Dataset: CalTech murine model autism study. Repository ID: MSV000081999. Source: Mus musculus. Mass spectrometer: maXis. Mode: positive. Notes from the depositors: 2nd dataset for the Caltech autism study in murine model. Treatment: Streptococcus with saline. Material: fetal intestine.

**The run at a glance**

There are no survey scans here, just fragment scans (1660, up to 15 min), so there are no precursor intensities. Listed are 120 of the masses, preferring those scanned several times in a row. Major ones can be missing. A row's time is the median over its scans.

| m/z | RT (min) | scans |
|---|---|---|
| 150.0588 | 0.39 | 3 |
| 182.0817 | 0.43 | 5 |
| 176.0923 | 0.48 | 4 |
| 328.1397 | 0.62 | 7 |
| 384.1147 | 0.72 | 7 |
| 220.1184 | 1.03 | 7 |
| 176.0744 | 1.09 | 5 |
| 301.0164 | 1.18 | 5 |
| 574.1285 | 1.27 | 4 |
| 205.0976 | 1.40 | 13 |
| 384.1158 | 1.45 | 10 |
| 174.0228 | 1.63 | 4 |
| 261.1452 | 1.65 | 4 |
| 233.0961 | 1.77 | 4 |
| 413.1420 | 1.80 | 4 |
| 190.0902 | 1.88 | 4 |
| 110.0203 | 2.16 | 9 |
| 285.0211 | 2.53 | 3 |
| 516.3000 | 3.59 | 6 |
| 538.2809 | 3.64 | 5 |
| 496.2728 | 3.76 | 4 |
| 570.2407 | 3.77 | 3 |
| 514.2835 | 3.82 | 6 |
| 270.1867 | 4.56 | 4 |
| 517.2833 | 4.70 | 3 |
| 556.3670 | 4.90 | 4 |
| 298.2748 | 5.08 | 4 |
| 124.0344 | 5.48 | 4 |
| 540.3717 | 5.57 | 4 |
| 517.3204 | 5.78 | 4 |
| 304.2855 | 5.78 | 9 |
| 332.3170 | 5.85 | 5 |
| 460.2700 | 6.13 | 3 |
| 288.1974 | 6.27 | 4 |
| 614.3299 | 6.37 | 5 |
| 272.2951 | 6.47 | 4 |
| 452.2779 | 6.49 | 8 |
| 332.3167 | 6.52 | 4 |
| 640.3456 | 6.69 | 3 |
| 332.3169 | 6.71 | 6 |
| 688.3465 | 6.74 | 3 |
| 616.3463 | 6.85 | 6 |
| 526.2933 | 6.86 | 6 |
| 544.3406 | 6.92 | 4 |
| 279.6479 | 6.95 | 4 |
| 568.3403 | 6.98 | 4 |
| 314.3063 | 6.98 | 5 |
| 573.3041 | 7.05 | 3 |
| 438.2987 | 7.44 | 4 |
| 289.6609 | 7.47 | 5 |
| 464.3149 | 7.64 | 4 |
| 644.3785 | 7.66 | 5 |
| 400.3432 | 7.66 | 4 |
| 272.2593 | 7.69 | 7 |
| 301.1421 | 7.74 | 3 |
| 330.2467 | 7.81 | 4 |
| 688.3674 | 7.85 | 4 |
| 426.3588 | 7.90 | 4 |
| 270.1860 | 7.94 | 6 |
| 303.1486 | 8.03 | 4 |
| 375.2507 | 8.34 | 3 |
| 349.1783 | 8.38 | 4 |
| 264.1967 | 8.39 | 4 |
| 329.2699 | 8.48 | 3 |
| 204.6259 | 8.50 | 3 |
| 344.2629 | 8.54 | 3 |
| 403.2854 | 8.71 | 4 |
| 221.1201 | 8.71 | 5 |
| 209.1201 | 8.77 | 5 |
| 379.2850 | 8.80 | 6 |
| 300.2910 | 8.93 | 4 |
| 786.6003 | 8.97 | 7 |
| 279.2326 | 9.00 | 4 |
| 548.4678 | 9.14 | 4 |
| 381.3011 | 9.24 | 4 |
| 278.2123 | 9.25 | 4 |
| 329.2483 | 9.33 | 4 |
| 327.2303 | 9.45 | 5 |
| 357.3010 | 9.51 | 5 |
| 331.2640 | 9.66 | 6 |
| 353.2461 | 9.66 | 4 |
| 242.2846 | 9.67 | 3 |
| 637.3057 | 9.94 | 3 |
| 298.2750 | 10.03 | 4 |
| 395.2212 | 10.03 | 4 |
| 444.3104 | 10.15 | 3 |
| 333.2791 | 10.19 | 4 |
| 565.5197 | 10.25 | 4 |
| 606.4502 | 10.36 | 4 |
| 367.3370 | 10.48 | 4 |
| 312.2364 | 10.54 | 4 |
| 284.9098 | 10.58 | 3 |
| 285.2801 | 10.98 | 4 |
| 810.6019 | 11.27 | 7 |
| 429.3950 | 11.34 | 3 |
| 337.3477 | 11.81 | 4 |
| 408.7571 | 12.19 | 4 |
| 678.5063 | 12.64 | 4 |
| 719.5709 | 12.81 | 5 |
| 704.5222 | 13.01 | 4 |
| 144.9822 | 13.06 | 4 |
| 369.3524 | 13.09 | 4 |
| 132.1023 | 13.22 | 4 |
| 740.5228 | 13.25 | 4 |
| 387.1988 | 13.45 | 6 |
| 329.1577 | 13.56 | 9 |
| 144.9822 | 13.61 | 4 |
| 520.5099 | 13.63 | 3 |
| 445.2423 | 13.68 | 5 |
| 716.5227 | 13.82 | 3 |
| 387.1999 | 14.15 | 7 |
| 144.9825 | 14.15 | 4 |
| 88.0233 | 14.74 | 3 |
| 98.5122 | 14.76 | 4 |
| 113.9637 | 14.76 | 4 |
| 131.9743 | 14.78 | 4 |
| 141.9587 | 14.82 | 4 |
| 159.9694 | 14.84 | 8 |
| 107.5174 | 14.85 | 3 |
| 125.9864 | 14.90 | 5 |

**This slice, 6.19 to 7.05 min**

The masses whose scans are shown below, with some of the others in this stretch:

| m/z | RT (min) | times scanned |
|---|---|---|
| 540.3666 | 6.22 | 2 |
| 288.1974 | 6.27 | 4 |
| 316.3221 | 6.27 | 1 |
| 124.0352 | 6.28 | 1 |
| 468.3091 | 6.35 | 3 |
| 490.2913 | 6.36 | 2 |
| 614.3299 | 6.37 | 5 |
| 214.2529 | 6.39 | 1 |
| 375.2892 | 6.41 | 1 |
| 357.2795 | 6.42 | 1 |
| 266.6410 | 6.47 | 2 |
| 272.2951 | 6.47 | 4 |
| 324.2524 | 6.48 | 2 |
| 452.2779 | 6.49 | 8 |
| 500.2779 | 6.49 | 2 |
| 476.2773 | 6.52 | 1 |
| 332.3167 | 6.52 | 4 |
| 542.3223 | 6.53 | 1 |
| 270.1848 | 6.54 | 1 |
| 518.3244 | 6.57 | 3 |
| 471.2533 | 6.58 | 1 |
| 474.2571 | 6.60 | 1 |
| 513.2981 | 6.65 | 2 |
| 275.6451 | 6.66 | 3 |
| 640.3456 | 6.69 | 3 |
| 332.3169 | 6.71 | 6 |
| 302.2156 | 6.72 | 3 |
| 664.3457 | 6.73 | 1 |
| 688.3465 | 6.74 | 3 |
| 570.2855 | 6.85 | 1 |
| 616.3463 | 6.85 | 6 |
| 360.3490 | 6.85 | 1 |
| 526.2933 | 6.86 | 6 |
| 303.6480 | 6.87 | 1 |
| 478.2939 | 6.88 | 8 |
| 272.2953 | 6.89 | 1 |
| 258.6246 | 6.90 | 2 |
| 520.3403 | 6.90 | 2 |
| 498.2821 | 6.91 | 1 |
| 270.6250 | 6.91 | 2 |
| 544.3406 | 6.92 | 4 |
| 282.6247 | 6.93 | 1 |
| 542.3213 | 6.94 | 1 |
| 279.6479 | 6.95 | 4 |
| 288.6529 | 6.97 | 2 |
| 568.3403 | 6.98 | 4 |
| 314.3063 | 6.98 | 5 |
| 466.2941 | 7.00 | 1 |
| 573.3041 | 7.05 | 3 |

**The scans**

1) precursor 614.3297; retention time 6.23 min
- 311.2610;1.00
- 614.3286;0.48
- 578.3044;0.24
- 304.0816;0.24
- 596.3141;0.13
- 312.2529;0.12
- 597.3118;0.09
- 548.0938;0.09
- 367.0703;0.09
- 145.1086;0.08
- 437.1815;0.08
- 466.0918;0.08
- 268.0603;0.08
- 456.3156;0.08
By mass alone: 145.1086 C5H13N4O+.

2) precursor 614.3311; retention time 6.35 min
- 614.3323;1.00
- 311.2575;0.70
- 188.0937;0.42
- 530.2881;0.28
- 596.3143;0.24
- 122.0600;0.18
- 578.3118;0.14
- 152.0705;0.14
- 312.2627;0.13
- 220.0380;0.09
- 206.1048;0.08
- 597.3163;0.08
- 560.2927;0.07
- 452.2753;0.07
Best ion formula, uncertain: C27H53NO12P+.
Chance of each structure for C27H52NO12P [M+H]+: CCCCCCC=CCCCCCCCC(=O)OCC(O)COP(=O)(O)OCCNCC1(O)OCC(O)C(O)C1O (in silico) 9%; CCCCCCC=CCCCCCCCC(=O)OC(CO)COP(=O)(O)OCCNCC1(O)OCC(O)C(O)C1O (in silico) 4%; none of these 87%
Fragment ions: m/z 122.0600 C7H8NO+; m/z 152.0705 C8H10NO2+; m/z 220.0380 C7H11NO5P+; m/z 311.2575 C19H35O3+; m/z 530.2881 C26H45NO8P+; m/z 578.3118 C27H49NO10P+ (2 H2O lost); m/z 614.3323 C27H53NO12P+ (precursor)

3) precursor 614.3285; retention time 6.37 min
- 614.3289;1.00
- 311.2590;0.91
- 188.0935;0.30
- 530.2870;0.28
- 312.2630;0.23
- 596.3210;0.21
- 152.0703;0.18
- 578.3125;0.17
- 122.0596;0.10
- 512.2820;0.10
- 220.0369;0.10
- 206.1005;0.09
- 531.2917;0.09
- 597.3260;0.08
Best ion formula, uncertain: C27H53NO12P+.
Chance of each structure for C27H52NO12P [M+H]+: CCCCCCC=CCCCCCCCC(=O)OCC(O)COP(=O)(O)OCCNCC1(O)OCC(O)C(O)C1O (in silico) 9%; CCCCCCC=CCCCCCCCC(=O)OC(CO)COP(=O)(O)OCCNCC1(O)OCC(O)C(O)C1O (in silico) 4%; none of these 87%
Fragment ions: m/z 122.0596 C7H8NO+; m/z 152.0703 C8H10NO2+; m/z 220.0369 C7H11NO5P+; m/z 311.2590 C19H35O3+; m/z 578.3125 C27H49NO10P+ (2 H2O lost); m/z 596.3210 C27H51NO11P+ (H2O lost); m/z 614.3289 C27H53NO12P+ (precursor)

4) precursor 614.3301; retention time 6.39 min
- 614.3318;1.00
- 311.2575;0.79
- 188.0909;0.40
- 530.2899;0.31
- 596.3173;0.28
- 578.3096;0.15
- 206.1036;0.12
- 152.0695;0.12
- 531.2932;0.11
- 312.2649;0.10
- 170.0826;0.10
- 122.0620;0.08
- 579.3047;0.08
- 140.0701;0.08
Best ion formula, uncertain: C27H53NO12P+.
Chance of each structure for C27H52NO12P [M+H]+: CCCCCCC=CCCCCCCCC(=O)OCC(O)COP(=O)(O)OCCNCC1(O)OCC(O)C(O)C1O (in silico) 9%; CCCCCCC=CCCCCCCCC(=O)OC(CO)COP(=O)(O)OCCNCC1(O)OCC(O)C(O)C1O (in silico) 4%; none of these 87%
Fragment ions: m/z 140.0701 C7H10NO2+; m/z 206.1036 C8H16NO5+; m/z 311.2575 C19H35O3+; m/z 530.2899 C26H45NO8P+; m/z 578.3096 C27H49NO10P+ (2 H2O lost); m/z 614.3318 C27H53NO12P+ (precursor)

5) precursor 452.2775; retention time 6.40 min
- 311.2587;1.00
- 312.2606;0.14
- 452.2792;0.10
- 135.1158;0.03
Fragments are those of a lysophosphatidylethanolamine. Mass fits LPE 16:1, C21H42NO7P, as [M+H]+.
Fragment ions: m/z 311.2587 C19H35O3+; m/z 452.2792 C21H43NO7P+ (precursor)

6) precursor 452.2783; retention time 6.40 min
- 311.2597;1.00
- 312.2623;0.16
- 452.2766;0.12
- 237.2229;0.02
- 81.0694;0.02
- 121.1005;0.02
Level 3: LPE 16:1 | C21H42NO7P | [M+H]+.
Fragment ions: m/z 311.2597 C19H35O3+; m/z 452.2766 C21H43NO7P+ (precursor)

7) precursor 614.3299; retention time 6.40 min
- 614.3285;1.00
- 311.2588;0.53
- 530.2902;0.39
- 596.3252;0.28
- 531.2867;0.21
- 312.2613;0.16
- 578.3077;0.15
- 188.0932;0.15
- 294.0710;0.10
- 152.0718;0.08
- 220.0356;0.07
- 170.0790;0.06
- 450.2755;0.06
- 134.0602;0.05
Mass differences fit 2 H2O to 578.3077. By mass alone: 152.0718 C8H10NO2+.

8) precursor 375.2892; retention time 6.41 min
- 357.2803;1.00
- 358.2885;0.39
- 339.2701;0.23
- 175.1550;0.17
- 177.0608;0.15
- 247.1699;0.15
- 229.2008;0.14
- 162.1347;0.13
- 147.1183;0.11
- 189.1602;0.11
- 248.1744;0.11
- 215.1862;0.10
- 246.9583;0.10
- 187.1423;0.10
Composition C24H39O3+; not identified further. Likely class: Steroids and steroid derivatives.
Fragment ions: m/z 247.1699 C16H23O2+; m/z 339.2701 C24H35O+ (2 H2O lost); m/z 357.2803 C24H37O2+ (H2O lost); m/z 358.2885 C24H38O2+•

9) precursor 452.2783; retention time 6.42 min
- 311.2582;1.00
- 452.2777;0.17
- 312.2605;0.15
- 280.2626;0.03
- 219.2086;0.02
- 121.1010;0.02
Fragments are those of a lysophosphatidylethanolamine. Mass fits LPE 16:1, C21H42NO7P, as [M+H]+. The chain is known only by its carbons and double bonds.
Fragment ions: m/z 311.2582 C19H35O3+; m/z 452.2777 C21H43NO7P+ (precursor)

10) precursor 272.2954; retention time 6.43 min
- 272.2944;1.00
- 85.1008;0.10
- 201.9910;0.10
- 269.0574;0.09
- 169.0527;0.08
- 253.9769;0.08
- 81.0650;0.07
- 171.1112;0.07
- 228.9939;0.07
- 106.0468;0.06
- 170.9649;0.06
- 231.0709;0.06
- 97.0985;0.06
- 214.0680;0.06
Best ion formula, uncertain: C17H38NO+.

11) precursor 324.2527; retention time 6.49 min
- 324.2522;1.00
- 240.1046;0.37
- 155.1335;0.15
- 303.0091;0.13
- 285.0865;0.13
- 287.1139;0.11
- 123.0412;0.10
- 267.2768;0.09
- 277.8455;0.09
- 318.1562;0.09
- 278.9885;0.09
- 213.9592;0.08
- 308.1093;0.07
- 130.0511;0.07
Best ion formula, uncertain: C17H35NNaO3+. This ion alone may not settle the call.

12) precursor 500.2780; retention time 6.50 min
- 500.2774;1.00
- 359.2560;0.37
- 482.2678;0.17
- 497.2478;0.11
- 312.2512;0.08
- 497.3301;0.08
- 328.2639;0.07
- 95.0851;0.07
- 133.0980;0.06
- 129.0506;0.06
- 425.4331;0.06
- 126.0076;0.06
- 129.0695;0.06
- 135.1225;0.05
LPE 20:5, C25H42NO7P, [M+H]+; lysophosphatidylethanolamine by its class-specific fragments.
Fragment ions: m/z 95.0851 C7H11+; m/z 129.0695 C10H9+; m/z 328.2639 C22H34NO+; m/z 482.2678 C25H41NO6P+ (H2O lost); m/z 500.2774 C25H43NO7P+ (precursor)

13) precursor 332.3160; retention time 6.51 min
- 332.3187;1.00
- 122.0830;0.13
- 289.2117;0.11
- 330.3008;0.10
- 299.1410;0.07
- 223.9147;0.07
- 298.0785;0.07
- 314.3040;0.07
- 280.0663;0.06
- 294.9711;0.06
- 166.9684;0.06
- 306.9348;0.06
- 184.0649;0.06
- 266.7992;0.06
Best ion formula, uncertain: C19H42NO3+. A better scan would help confirm this.

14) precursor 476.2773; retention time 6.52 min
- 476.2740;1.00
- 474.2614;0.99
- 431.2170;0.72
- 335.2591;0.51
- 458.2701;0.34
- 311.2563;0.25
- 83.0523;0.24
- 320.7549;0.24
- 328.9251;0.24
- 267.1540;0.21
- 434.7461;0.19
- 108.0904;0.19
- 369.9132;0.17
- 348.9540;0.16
LPE 18:3, C23H42NO7P, [M+H]+; lysophosphatidylethanolamine by its class-specific fragments.
Fragment ions: m/z 335.2591 C21H35O3+; m/z 458.2701 C23H41NO6P+ (H2O lost); m/z 476.2740 C23H43NO7P+ (precursor)

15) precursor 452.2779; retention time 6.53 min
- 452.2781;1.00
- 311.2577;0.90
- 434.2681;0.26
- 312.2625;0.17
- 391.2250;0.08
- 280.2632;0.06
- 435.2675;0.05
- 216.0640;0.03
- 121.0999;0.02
Fragments are those of a lysophosphatidylethanolamine. Mass fits LPE 16:1, C21H42NO7P, as [M+H]+.
Fragment ions: m/z 280.2632 C18H34NO+; m/z 311.2577 C19H35O3+; m/z 391.2250 C19H36O6P+ (C2H7NO lost); m/z 434.2681 C21H41NO6P+ (H2O lost); m/z 452.2781 C21H43NO7P+ (precursor)

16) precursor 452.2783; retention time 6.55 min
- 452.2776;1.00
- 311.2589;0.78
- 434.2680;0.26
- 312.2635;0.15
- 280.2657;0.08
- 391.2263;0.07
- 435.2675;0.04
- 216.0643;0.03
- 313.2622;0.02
lysophosphatidylethanolamine; LPE 16:1; C21H42NO7P; [M+H]+.
Fragment ions: m/z 216.0643 C5H15NO6P+; m/z 311.2589 C19H35O3+; m/z 391.2263 C19H36O6P+ (C2H7NO lost); m/z 434.2680 C21H41NO6P+ (H2O lost); m/z 452.2776 C21H43NO7P+ (precursor)

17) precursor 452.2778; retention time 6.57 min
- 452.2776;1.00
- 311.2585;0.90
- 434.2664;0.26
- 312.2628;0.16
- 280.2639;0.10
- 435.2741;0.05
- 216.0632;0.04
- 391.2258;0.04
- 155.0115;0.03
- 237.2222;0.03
LPE 16:1, C21H42NO7P, [M+H]+; lysophosphatidylethanolamine by its class-specific fragments. Double-bond position and branching are not determined.
Fragment ions: m/z 216.0632 C5H15NO6P+; m/z 280.2639 C18H34NO+; m/z 311.2585 C19H35O3+; m/z 391.2258 C19H36O6P+ (C2H7NO lost); m/z 434.2664 C21H41NO6P+ (H2O lost); m/z 452.2776 C21H43NO7P+ (precursor)

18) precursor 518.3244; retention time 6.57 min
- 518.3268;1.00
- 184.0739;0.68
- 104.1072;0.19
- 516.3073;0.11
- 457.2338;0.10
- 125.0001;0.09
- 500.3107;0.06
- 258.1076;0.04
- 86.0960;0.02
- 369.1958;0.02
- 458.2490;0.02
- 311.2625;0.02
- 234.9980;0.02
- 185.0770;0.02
[M+H]+ of LPC 18:3, C26H48NO7P (rule-based lipid annotation). The chain is known only by its carbons and double bonds.
Fragment ions: m/z 104.1072 C5H14NO+; m/z 125.0001 C2H6O4P+; m/z 184.0739 C5H15NO4P+; m/z 518.3268 C26H49NO7P+ (precursor)

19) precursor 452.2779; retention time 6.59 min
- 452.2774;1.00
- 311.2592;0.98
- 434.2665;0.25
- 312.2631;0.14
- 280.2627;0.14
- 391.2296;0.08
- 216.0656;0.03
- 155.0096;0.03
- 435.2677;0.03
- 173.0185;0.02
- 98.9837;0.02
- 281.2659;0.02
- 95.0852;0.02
Lipid: LPE 16:1 (C21H42NO7P, [M+H]+).
Fragment ions: m/z 311.2592 C19H35O3+; m/z 434.2665 C21H41NO6P+ (H2O lost); m/z 452.2774 C21H43NO7P+ (precursor)

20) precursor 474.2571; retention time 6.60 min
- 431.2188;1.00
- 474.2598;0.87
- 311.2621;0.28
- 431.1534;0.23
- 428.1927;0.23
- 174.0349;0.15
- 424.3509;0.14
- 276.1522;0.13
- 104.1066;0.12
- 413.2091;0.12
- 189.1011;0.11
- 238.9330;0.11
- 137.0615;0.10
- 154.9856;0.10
Tentatively the lipid LPE 16:1 (C21H42NO7P, [M+Na]+). A better scan would help confirm this.
Fragment ions: m/z 104.1066 C5H14NO+; m/z 413.2091 C19H35NaO6P+ (C2H7NO lost); m/z 431.2188 C19H37NaO7P+ (C2H5N lost); m/z 474.2598 C21H42NNaO7P+ (precursor)

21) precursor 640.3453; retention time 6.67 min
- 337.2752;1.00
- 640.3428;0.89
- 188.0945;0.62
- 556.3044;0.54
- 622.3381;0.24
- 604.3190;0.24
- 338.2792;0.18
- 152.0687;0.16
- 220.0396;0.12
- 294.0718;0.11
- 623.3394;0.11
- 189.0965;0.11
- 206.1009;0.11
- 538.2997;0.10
Formula only (level 4): C33H46FN7O3S, [M+H]+.
Fragment ions: m/z 556.3044 C31H43FN3O3S+ (C2H4N4 lost); m/z 604.3190 C33H44N6O3S+•; m/z 622.3381 C33H45FN7O2S+ (H2O lost); m/z 640.3428 C33H47FN7O3S+ (precursor)

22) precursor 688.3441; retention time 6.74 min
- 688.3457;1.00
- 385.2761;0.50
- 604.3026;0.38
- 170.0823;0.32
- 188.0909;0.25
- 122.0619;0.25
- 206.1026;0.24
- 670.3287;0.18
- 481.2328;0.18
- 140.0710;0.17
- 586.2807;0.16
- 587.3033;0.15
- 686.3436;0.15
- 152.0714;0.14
By mass alone: 170.0823 C8H12NO3+, 152.0714 C8H10NO2+, 140.0710 C7H10NO2+.

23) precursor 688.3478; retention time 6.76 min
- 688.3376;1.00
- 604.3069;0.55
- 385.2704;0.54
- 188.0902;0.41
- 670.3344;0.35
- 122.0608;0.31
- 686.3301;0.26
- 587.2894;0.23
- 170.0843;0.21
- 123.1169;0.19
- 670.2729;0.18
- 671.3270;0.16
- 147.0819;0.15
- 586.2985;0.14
Formula C33H46FN7O8 ([M+H]+), rings plus double bonds: 14. No structure assigned.
Fragment ions: m/z 123.1169 C9H15+; m/z 147.0819 C7H12FO2+; m/z 170.0843 C6H9FN5+; m/z 587.2894 C30H40FN4O7+; m/z 670.3344 C33H45FN7O7+ (H2O lost)

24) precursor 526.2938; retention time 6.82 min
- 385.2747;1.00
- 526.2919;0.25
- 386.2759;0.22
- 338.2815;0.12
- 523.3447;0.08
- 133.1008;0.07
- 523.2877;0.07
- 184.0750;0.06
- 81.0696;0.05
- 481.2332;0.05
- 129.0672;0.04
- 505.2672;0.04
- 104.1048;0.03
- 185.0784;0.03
Composition C27H45NO7P+; not identified further. Likely class: Glycerophospholipids.
Fragment ions: m/z 81.0696 C6H9+; m/z 133.1008 C10H13+; m/z 385.2747 C25H37O3+; m/z 526.2919 C27H45NO7P+ (precursor)

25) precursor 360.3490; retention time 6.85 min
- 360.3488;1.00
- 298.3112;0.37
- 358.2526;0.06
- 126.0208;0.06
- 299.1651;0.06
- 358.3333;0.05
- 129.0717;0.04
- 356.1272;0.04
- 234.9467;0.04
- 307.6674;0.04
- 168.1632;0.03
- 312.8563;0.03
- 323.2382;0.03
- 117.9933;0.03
Ranked ion formulas (unconfirmed): C21H46NO3+ 0.13.

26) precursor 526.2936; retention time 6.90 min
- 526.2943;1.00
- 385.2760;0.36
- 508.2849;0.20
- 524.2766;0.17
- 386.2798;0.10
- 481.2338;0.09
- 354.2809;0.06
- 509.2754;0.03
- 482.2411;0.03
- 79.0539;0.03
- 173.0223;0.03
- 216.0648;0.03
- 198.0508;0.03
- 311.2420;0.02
Level 3: LPE 22:6 | C27H44NO7P | [M+H]+.
Fragment ions: m/z 79.0539 C6H7+; m/z 173.0223 C3H10O6P+; m/z 216.0648 C5H15NO6P+; m/z 354.2809 C24H36NO+; m/z 385.2760 C25H37O3+; m/z 481.2338 C25H38O7P+ (C2H7N lost); m/z 508.2849 C27H43NO6P+ (H2O lost); m/z 526.2943 C27H45NO7P+ (precursor)

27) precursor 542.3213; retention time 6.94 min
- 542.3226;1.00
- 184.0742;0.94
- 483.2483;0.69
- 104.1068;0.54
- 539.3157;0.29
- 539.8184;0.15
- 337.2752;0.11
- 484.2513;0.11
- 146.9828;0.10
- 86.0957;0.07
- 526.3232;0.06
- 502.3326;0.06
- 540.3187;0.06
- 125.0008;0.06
Composition C26H50NNaO7P+; not identified further. Likely class: Glycerophospholipids.
Fragment ions: m/z 86.0957 C5H12N+; m/z 104.1068 C5H14NO+; m/z 146.9828 C2H5NaO4P+; m/z 337.2752 C21H37O3+; m/z 483.2483 C23H41NaO7P+ (C3H9N lost); m/z 502.3326 C26H49NO6P+ (HNaO lost)

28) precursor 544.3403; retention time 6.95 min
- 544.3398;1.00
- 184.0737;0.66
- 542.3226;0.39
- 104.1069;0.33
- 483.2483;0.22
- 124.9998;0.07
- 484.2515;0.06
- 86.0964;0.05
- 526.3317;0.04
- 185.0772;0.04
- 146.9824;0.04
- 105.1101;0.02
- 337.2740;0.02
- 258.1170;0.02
Lipid LPC 20:4 (C28H50NO7P, [M+H]+); chains and positions are not fixed.
Fragment ions: m/z 86.0964 C5H12N+; m/z 104.1069 C5H14NO+; m/z 124.9998 C2H6O4P+; m/z 184.0737 C5H15NO4P+; m/z 526.3317 C28H49NO6P+ (H2O lost); m/z 544.3398 C28H51NO7P+ (precursor)

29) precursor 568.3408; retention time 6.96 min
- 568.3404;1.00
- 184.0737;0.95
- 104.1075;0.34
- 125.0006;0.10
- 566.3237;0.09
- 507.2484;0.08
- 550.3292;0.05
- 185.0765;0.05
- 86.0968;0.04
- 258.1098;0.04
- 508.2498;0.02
LPC 22:6, C30H50NO7P, [M+H]+; lysophosphatidylcholine by its class-specific fragments.
Fragment ions: m/z 104.1075 C5H14NO+; m/z 125.0006 C2H6O4P+; m/z 184.0737 C5H15NO4P+; m/z 550.3292 C30H49NO6P+ (H2O lost); m/z 568.3404 C30H51NO7P+ (precursor)

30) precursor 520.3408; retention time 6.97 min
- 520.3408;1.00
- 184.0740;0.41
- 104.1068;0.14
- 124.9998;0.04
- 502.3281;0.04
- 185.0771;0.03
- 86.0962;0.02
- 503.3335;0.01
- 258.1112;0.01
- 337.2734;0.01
Level 3: LPC 18:2 | C26H50NO7P | [M+H]+. Double-bond position and branching are not determined.
Fragment ions: m/z 104.1068 C5H14NO+; m/z 124.9998 C2H6O4P+; m/z 184.0740 C5H15NO4P+; m/z 502.3281 C26H49NO6P+ (H2O lost); m/z 520.3408 C26H51NO7P+ (precursor)

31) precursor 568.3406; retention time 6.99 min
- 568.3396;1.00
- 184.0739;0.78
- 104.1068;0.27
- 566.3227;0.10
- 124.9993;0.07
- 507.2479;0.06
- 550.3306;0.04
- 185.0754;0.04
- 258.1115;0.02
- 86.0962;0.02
lysophosphatidylcholine; LPC 22:6; C30H50NO7P; [M+H]+.
Fragment ions: m/z 104.1068 C5H14NO+; m/z 124.9993 C2H6O4P+; m/z 184.0739 C5H15NO4P+; m/z 550.3306 C30H49NO6P+ (H2O lost); m/z 568.3396 C30H51NO7P+ (precursor)

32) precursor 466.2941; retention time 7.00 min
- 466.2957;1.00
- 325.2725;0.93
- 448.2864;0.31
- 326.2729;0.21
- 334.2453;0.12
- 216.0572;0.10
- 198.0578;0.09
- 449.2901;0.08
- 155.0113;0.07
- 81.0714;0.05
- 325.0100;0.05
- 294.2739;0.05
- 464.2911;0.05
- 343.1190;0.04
lysophosphatidylethanolamine; LPE 17:1; C22H44NO7P; [M+H]+. Double-bond position and branching are not determined.
Fragment ions: m/z 155.0113 C3H8O5P+; m/z 466.2957 C22H45NO7P+ (precursor)

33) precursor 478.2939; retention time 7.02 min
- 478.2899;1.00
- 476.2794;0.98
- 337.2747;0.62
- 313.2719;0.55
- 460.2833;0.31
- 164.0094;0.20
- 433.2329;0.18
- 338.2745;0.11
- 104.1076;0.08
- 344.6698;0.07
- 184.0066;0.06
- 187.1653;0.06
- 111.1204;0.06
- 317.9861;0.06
Level 3: LPE 18:2 | C23H44NO7P | [M+H]+.
Fragment ions: m/z 337.2747 C21H37O3+; m/z 460.2833 C23H43NO6P+ (H2O lost); m/z 478.2899 C23H45NO7P+ (precursor)

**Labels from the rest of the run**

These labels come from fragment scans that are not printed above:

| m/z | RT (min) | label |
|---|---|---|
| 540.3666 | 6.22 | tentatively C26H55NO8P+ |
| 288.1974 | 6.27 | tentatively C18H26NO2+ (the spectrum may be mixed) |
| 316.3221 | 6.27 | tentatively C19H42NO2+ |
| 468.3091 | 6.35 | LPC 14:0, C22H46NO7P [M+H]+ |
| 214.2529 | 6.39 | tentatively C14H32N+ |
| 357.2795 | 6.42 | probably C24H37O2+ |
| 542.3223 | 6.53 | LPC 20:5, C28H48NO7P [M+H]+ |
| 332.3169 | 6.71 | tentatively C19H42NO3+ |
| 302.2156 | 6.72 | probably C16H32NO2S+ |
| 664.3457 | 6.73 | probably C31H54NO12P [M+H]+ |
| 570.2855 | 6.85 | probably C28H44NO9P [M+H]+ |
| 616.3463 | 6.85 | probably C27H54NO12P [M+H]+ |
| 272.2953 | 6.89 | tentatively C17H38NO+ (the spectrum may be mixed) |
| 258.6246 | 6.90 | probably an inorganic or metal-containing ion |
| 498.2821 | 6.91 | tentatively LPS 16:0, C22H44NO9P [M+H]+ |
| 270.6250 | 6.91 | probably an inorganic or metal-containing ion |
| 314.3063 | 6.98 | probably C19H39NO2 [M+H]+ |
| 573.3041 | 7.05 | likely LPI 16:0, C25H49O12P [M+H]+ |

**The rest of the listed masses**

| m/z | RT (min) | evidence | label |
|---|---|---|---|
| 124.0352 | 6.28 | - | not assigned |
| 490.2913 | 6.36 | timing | probably [M+Na]+ of the molecule that gives 468.3091 (LPC 14:0) |
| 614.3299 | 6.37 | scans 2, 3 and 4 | tentatively C27H53NO12P+ |
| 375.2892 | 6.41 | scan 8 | C24H39O3+ |
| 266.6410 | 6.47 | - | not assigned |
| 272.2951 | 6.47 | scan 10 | tentatively C17H38NO+ |
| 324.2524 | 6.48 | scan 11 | tentatively C17H35NNaO3+ |
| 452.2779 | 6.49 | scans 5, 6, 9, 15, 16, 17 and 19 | LPE 16:1, C21H42NO7P [M+H]+ |
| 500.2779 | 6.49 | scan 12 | LPE 20:5, C25H42NO7P [M+H]+ |
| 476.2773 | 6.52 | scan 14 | LPE 18:3, C23H42NO7P [M+H]+ |
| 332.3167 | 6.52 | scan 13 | tentatively C19H42NO3+ |
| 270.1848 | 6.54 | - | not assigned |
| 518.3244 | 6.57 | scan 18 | LPC 18:3, C26H48NO7P [M+H]+ |
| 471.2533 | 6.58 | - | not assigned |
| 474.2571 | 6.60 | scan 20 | tentatively LPE 16:1, C21H42NO7P [M+Na]+ |
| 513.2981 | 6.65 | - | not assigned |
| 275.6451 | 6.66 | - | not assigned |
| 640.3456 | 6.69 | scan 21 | probably C33H46FN7O3S [M+H]+ |
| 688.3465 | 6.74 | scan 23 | probably C33H46FN7O8 [M+H]+ |
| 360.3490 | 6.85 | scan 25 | not assigned |
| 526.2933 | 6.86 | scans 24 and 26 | LPE 22:6, C27H44NO7P [M+H]+ |
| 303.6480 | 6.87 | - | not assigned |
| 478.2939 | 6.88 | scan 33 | LPE 18:2, C23H44NO7P [M+H]+ |
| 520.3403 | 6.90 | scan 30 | LPC 18:2, C26H50NO7P [M+H]+ |
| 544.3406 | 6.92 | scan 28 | LPC 20:4, C28H50NO7P [M+H]+ |
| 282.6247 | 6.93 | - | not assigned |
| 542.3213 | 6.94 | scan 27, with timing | probably [M+Na]+ of the molecule that gives 520.3403 (LPC 18:2) |
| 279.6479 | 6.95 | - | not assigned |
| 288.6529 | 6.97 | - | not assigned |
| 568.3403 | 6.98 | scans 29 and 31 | LPC 22:6, C30H50NO7P [M+H]+ |
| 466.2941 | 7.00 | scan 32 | LPE 17:1, C22H44NO7P [M+H]+ |

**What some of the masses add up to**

- At 6.35 min, 2 masses probably come from one molecule, LPC 14:0 (C22H46NO7P): 468.3091 [M+H]+ and 490.2913 [M+Na]+.
- At 6.90 min, 2 masses probably come from one molecule, LPC 18:2 (C26H50NO7P): 520.3403 [M+H]+ and 542.3213 [M+Na]+.